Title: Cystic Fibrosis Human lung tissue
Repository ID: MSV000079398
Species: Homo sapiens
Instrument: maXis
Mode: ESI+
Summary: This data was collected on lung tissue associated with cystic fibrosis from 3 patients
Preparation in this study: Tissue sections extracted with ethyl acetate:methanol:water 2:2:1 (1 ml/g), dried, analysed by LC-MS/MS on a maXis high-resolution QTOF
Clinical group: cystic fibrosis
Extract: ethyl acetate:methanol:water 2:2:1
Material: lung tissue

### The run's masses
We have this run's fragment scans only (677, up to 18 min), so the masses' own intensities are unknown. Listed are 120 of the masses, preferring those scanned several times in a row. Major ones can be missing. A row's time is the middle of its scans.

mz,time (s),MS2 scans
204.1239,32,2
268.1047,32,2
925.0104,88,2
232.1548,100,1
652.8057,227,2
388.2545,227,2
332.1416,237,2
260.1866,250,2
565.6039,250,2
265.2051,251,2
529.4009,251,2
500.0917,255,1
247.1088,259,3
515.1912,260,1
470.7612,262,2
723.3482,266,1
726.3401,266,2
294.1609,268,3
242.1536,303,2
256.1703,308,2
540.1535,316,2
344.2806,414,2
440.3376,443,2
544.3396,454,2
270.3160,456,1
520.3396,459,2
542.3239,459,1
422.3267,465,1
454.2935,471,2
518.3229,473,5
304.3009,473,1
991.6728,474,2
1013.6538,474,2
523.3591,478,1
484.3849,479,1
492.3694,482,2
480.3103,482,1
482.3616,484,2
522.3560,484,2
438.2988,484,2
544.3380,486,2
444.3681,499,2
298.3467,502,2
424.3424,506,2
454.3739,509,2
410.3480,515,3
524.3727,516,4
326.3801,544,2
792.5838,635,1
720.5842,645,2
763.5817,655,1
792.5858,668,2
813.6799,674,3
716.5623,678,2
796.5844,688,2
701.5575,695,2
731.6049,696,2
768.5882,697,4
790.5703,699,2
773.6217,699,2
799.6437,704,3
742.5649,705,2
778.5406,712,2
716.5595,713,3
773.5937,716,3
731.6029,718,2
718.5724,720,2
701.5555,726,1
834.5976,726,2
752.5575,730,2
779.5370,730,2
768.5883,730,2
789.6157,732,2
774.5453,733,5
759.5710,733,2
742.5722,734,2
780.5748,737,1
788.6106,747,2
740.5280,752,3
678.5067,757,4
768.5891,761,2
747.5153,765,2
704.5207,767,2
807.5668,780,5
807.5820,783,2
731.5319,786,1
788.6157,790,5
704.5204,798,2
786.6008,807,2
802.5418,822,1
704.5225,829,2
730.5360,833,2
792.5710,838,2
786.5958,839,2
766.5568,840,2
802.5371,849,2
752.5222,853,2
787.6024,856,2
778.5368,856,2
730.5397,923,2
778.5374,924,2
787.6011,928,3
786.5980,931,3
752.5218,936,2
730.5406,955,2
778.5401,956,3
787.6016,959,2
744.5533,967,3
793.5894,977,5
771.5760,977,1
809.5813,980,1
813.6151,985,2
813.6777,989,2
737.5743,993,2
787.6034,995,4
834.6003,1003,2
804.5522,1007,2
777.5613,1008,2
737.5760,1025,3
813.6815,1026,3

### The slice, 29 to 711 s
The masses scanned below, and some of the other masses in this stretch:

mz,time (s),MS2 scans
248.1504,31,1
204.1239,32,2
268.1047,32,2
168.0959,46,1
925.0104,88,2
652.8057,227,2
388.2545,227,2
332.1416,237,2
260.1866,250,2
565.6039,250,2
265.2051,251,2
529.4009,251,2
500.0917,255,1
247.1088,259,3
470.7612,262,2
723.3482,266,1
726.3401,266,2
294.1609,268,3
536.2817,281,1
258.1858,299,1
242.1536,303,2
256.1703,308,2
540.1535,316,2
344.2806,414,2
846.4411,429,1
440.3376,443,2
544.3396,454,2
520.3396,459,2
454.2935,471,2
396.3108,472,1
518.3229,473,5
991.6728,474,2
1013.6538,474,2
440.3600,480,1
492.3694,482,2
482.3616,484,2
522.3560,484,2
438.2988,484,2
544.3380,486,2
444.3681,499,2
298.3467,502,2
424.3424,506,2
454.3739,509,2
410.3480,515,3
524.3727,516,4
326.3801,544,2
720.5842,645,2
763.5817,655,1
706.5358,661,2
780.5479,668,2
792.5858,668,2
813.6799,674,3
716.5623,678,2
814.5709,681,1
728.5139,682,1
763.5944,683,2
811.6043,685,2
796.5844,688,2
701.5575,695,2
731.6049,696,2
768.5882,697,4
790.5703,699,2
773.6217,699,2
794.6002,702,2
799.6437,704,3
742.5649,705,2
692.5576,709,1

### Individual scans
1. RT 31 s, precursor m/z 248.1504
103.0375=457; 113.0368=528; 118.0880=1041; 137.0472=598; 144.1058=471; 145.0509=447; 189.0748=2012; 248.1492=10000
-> Best ion formula, uncertain: C11H22NO5+. (p = 0.59).
Fragment ions: 103.0375 = C4H7O3+; 145.0509 = C6H9O4+; 189.0748 = C8H13O5+; 248.1492 = precursor

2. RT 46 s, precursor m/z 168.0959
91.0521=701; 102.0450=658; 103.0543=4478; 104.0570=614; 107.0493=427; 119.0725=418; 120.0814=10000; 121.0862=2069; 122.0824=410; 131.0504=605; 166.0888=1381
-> No formula scored well. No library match.

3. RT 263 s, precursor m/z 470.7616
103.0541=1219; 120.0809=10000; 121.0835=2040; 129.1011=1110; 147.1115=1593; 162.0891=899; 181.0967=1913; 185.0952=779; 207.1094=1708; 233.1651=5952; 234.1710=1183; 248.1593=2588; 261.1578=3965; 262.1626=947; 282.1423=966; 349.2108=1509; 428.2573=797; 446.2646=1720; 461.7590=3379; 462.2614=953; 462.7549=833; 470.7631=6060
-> Small ions: 147.1115 C6H15N2O2+, 120.0809 C8H10N+, 103.0541 C8H7+. Often a marker: 120.0809 (phenylalanine immonium); isomers are possible. No formula scored well. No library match.

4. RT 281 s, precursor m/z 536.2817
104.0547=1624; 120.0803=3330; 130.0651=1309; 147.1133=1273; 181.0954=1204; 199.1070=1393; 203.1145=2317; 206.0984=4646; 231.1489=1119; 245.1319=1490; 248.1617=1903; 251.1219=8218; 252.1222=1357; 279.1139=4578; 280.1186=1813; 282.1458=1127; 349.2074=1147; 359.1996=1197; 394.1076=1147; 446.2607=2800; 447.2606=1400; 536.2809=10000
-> Small ions: 130.0651 C9H8N+. Often a marker: 130.0651 (indole methylene); isomers are possible. No formula scored well. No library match.

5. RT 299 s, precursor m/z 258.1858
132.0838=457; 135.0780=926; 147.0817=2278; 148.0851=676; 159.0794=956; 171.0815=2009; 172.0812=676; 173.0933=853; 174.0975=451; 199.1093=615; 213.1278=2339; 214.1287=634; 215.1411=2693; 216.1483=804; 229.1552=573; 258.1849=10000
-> Precursor loses C2H7N to 213.1278. Ranked ion formulas (unconfirmed): C17H24NO+ 0.83. If right, neutral C17H23NO, [M+H]+. Assuming C17H24NO+: fragment formulas: 215.1411 C15H19O+, 213.1278 C15H17O+, 171.0815 C12H11O+, 159.0794 C11H11O+, 147.0817 C10H11O+. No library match.

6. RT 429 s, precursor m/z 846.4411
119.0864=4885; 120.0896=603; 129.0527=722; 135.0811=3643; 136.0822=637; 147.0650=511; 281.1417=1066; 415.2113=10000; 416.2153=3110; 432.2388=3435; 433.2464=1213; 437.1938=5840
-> Best ion formula, uncertain: C48H64NO12+. Another ion of the same compound would help confirm this. (p = 0.71).
Fragment ions: 119.0864 = C9H11+; 135.0811 = C9H11O+; 147.0650 = C6H11O4+; 415.2113 = C24H31O6+; 432.2388 = C24H34NO6+; 437.1938 = C26H29O6+

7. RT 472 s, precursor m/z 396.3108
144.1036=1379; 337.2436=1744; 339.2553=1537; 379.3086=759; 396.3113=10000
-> Best ion formula, uncertain: C23H42NO4+.

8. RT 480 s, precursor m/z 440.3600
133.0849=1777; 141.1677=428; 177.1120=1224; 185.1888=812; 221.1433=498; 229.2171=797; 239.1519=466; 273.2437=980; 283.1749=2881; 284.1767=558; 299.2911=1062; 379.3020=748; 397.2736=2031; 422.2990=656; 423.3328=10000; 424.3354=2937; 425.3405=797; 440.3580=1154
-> [M+NH4]+ of C22H46O7; a weak lead is CCCCCCCCCCOCCOCCOCCOCCOCCOCCO or something close to it. (p = 0.59). Class: Organooxygen compounds.
Fragment ions: 133.0849 = C6H13O3+; 177.1120 = C8H17O4+; 185.1888 = C12H25O+; 229.2171 = C14H29O2+; 283.1749 = C12H27O7+; 379.3020 = C20H43O6+; 423.3328 = C22H47O7+; 440.3580 = precursor

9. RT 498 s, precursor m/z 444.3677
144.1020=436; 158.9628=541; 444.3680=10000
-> Best ion formula, uncertain: C25H50NO5+. Another ion of the same compound would help confirm this.

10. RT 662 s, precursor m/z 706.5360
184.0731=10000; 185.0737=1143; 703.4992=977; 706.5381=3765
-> Tentatively the lipid PC 30:0 (C38H76NO8P, [M+H]+). (p = 0.51)

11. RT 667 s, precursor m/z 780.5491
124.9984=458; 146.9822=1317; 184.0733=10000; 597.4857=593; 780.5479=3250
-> Best ion formula, uncertain: C42H80NNaO8P+. (p = 0.62). Class: Glycerophospholipids.
Fragment ions: 146.9822 = C2H5NaO4P+; 780.5479 = precursor

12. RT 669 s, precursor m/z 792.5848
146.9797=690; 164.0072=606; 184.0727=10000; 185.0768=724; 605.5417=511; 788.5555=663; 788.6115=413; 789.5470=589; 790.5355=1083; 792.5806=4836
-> Probably PC O-38:6, C46H82NO7P, as [M+H]+. (p = 0.83)

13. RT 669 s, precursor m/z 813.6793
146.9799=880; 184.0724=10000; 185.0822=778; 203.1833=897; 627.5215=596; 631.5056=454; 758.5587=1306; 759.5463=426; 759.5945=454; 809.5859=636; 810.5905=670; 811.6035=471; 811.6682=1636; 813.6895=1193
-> Tentatively the lipid SM 42:2;O2 (C47H93N2O6P, [M+H]+). A better scan would help confirm this. (p = 0.60).
Fragment ions: 627.5215 = C36H72N2O4P+; 631.5056 = C36H72O6P+; 813.6895 = precursor

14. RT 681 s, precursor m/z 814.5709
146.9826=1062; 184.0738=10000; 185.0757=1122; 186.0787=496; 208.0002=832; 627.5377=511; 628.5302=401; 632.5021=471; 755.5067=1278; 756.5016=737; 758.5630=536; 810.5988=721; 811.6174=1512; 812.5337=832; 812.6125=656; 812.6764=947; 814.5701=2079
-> Best ion formula, uncertain: C46H82NNaO7P+. (p = 0.89). Class: Glycerophospholipids. Another ion of the same compound would help confirm this.
Fragment ions: 627.5377 = C41H71O4+; 814.5701 = precursor

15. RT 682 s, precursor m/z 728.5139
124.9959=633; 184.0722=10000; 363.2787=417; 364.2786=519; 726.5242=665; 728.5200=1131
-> Best ion formula, uncertain: C38H76NNaO8P+. (p = 0.86) Class: Glycerophospholipids. Another ion of the same compound would help confirm this.

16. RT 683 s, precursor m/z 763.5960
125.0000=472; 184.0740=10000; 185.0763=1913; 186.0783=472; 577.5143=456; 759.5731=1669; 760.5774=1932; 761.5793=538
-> Best ion formula, uncertain: C41H84N2O8P+. Another ion of the same compound would help confirm this. (p = 0.79)

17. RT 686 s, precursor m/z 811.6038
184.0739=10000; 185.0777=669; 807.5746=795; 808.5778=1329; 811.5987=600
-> Probably PC 38:4, C46H84NO8P, as [M+H]+. The selected precursor is its M+1 isotope peak. (p = 0.88)

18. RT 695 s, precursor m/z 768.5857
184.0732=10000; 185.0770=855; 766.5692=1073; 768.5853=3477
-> Lipid PC O-36:4 (C44H82NO7P, [M+H]+); chains and positions are not fixed. (p = 0.91)

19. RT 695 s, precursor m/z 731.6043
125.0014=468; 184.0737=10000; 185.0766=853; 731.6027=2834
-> The ion is C41H84N2O6P+. (p = 0.98) Class: Sphingolipids. A better scan would help confirm this.

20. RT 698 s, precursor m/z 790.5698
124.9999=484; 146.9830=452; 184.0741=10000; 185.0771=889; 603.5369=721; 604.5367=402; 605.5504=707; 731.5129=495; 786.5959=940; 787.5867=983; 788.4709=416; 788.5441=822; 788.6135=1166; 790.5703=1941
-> Elutes with scan 18, and together they fit one molecule, C44H82NO7P, as [M+H]+ there and [M+Na]+ here. So this ion is probably C44H82NNaO7P+.

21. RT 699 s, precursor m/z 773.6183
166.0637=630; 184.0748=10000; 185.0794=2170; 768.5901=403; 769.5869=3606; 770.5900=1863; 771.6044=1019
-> Tentatively the lipid SM 38:2;O3 (C43H85N2O7P, [M+H]+). A better scan would help confirm this. (p = 0.62)

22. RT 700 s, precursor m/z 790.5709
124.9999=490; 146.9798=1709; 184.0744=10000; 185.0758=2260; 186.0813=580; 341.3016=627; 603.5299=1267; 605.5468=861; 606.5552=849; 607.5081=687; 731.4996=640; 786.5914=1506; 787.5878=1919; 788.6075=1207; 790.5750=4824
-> Comes out with scan 18, and the two masses fit one molecule, C44H82NO7P, as [M+H]+ there and [M+Na]+ here. Without that clue: Tentatively the lipid PC O-38:7 (C46H80NO7P, [M+H]+). A better scan would help confirm this. (p = 0.61).
Fragment ions: 341.3016 = C21H41O3+; 731.4996 = C43H72O7P+; 790.5750 = precursor

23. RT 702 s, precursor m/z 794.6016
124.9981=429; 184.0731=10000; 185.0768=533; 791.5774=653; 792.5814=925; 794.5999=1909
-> Best ion formula, uncertain: C46H85NO7P+. (p = 0.63) Class: Glycerophospholipids.

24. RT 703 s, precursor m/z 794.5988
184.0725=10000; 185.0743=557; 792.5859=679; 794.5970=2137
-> Best ion formula, uncertain: C46H85NO7P+. (p = 0.63) Class: Glycerophospholipids.

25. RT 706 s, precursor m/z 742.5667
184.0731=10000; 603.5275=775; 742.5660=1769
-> Ranked ion formulas (unconfirmed): C40H82NNaO7P+ 0.18. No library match.

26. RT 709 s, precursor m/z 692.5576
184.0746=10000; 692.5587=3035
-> C38H79NO7P+; most likely C38H78NO7P as [M+H]+. No structure assigned. (p = 0.90) Class: Glycerophospholipids.

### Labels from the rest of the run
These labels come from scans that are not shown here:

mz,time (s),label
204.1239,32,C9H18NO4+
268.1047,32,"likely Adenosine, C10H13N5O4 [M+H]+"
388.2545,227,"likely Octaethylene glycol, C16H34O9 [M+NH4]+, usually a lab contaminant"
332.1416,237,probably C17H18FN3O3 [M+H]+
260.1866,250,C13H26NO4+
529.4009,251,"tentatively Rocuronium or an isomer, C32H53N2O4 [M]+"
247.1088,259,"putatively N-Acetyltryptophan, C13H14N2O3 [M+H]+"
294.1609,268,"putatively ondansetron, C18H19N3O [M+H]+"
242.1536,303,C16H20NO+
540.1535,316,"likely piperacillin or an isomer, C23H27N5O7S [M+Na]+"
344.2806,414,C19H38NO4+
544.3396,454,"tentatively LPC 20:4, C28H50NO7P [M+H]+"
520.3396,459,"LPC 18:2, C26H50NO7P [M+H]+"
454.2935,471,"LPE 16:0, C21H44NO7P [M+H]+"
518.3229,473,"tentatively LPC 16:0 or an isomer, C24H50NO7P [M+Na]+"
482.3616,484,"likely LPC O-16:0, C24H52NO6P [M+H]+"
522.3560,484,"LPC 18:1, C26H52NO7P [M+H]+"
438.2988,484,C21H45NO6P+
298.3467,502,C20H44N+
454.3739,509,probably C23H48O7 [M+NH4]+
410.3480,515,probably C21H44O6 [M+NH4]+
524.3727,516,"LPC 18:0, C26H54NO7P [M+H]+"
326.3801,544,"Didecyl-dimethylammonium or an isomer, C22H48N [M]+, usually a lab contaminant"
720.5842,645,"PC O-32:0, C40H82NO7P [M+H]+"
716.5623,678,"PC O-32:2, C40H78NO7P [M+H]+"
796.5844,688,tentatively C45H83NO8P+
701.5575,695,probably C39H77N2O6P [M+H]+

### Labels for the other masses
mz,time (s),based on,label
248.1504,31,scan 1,tentatively C11H22NO5+
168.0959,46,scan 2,unassigned
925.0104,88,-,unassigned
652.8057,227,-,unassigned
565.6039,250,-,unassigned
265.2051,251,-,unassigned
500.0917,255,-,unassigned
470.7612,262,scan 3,unassigned
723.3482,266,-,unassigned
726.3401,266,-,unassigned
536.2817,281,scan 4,unassigned
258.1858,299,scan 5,unassigned
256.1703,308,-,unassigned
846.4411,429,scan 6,tentatively C48H64NO12+
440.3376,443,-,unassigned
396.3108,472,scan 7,tentatively C23H42NO4+
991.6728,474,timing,probably [2M+H]+ of the molecule that gives 518.3229 (tentatively LPC 16:0 or an isomer)
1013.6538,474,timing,probably [2M+Na]+ of the molecule that gives 518.3229 (tentatively LPC 16:0 or an isomer)
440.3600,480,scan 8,"tentatively CCCCCCCCCCOCCOCCOCCOCCOCCOCCO or an isomer, C22H46O7 [M+NH4]+, usually a lab contaminant"
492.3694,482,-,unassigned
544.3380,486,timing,probably [M+Na]+ of the molecule that gives 522.3560 (LPC 18:1)
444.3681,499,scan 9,tentatively C25H50NO5+
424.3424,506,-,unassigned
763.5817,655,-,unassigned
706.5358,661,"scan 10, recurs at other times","tentatively PC 30:0, C38H76NO8P [M+H]+ (perhaps background, or a peak's tail)"
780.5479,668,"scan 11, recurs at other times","tentatively C42H80NNaO8P+ (perhaps background, or a peak's tail)"
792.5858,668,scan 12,"likely PC O-38:6, C46H82NO7P [M+H]+"
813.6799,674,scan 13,"tentatively SM 42:2;O2, C47H93N2O6P [M+H]+"
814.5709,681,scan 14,tentatively C46H82NNaO7P+
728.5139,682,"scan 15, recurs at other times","tentatively C38H76NNaO8P+ (perhaps background, or a peak's tail)"
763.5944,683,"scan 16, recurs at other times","tentatively C41H84N2O8P+ (perhaps background, or a peak's tail)"
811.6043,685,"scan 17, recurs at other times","perhaps an isotope peak of C46H85NO8P+ (perhaps background, or a peak's tail)"
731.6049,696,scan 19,probably C41H84N2O6P+
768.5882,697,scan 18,"PC O-36:4, C44H82NO7P [M+H]+"
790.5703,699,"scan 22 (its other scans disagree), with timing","tentatively PC O-38:7, C46H80NO7P [M+H]+, though it may just be [M+Na]+ of the molecule that gives 768.5882 (PC O-36:4)"
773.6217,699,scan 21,"tentatively SM 38:2;O3, C43H85N2O7P [M+H]+"
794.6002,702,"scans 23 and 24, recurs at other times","tentatively C46H85NO7P+ (perhaps background, or a peak's tail)"
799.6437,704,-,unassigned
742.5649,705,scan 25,unassigned
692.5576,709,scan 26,probably C38H78NO7P [M+H]+

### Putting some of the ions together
- At 473 s, 3 masses probably come from one molecule, tentatively LPC 16:0 or an isomer (C24H50NO7P): 518.3229 [M+Na]+, 991.6728 [2M+H]+ and 1013.6538 [2M+Na]+.
- At 484 s, 2 masses probably come from one molecule, LPC 18:1 (C26H52NO7P): 522.3560 [M+H]+ and 544.3380 [M+Na]+.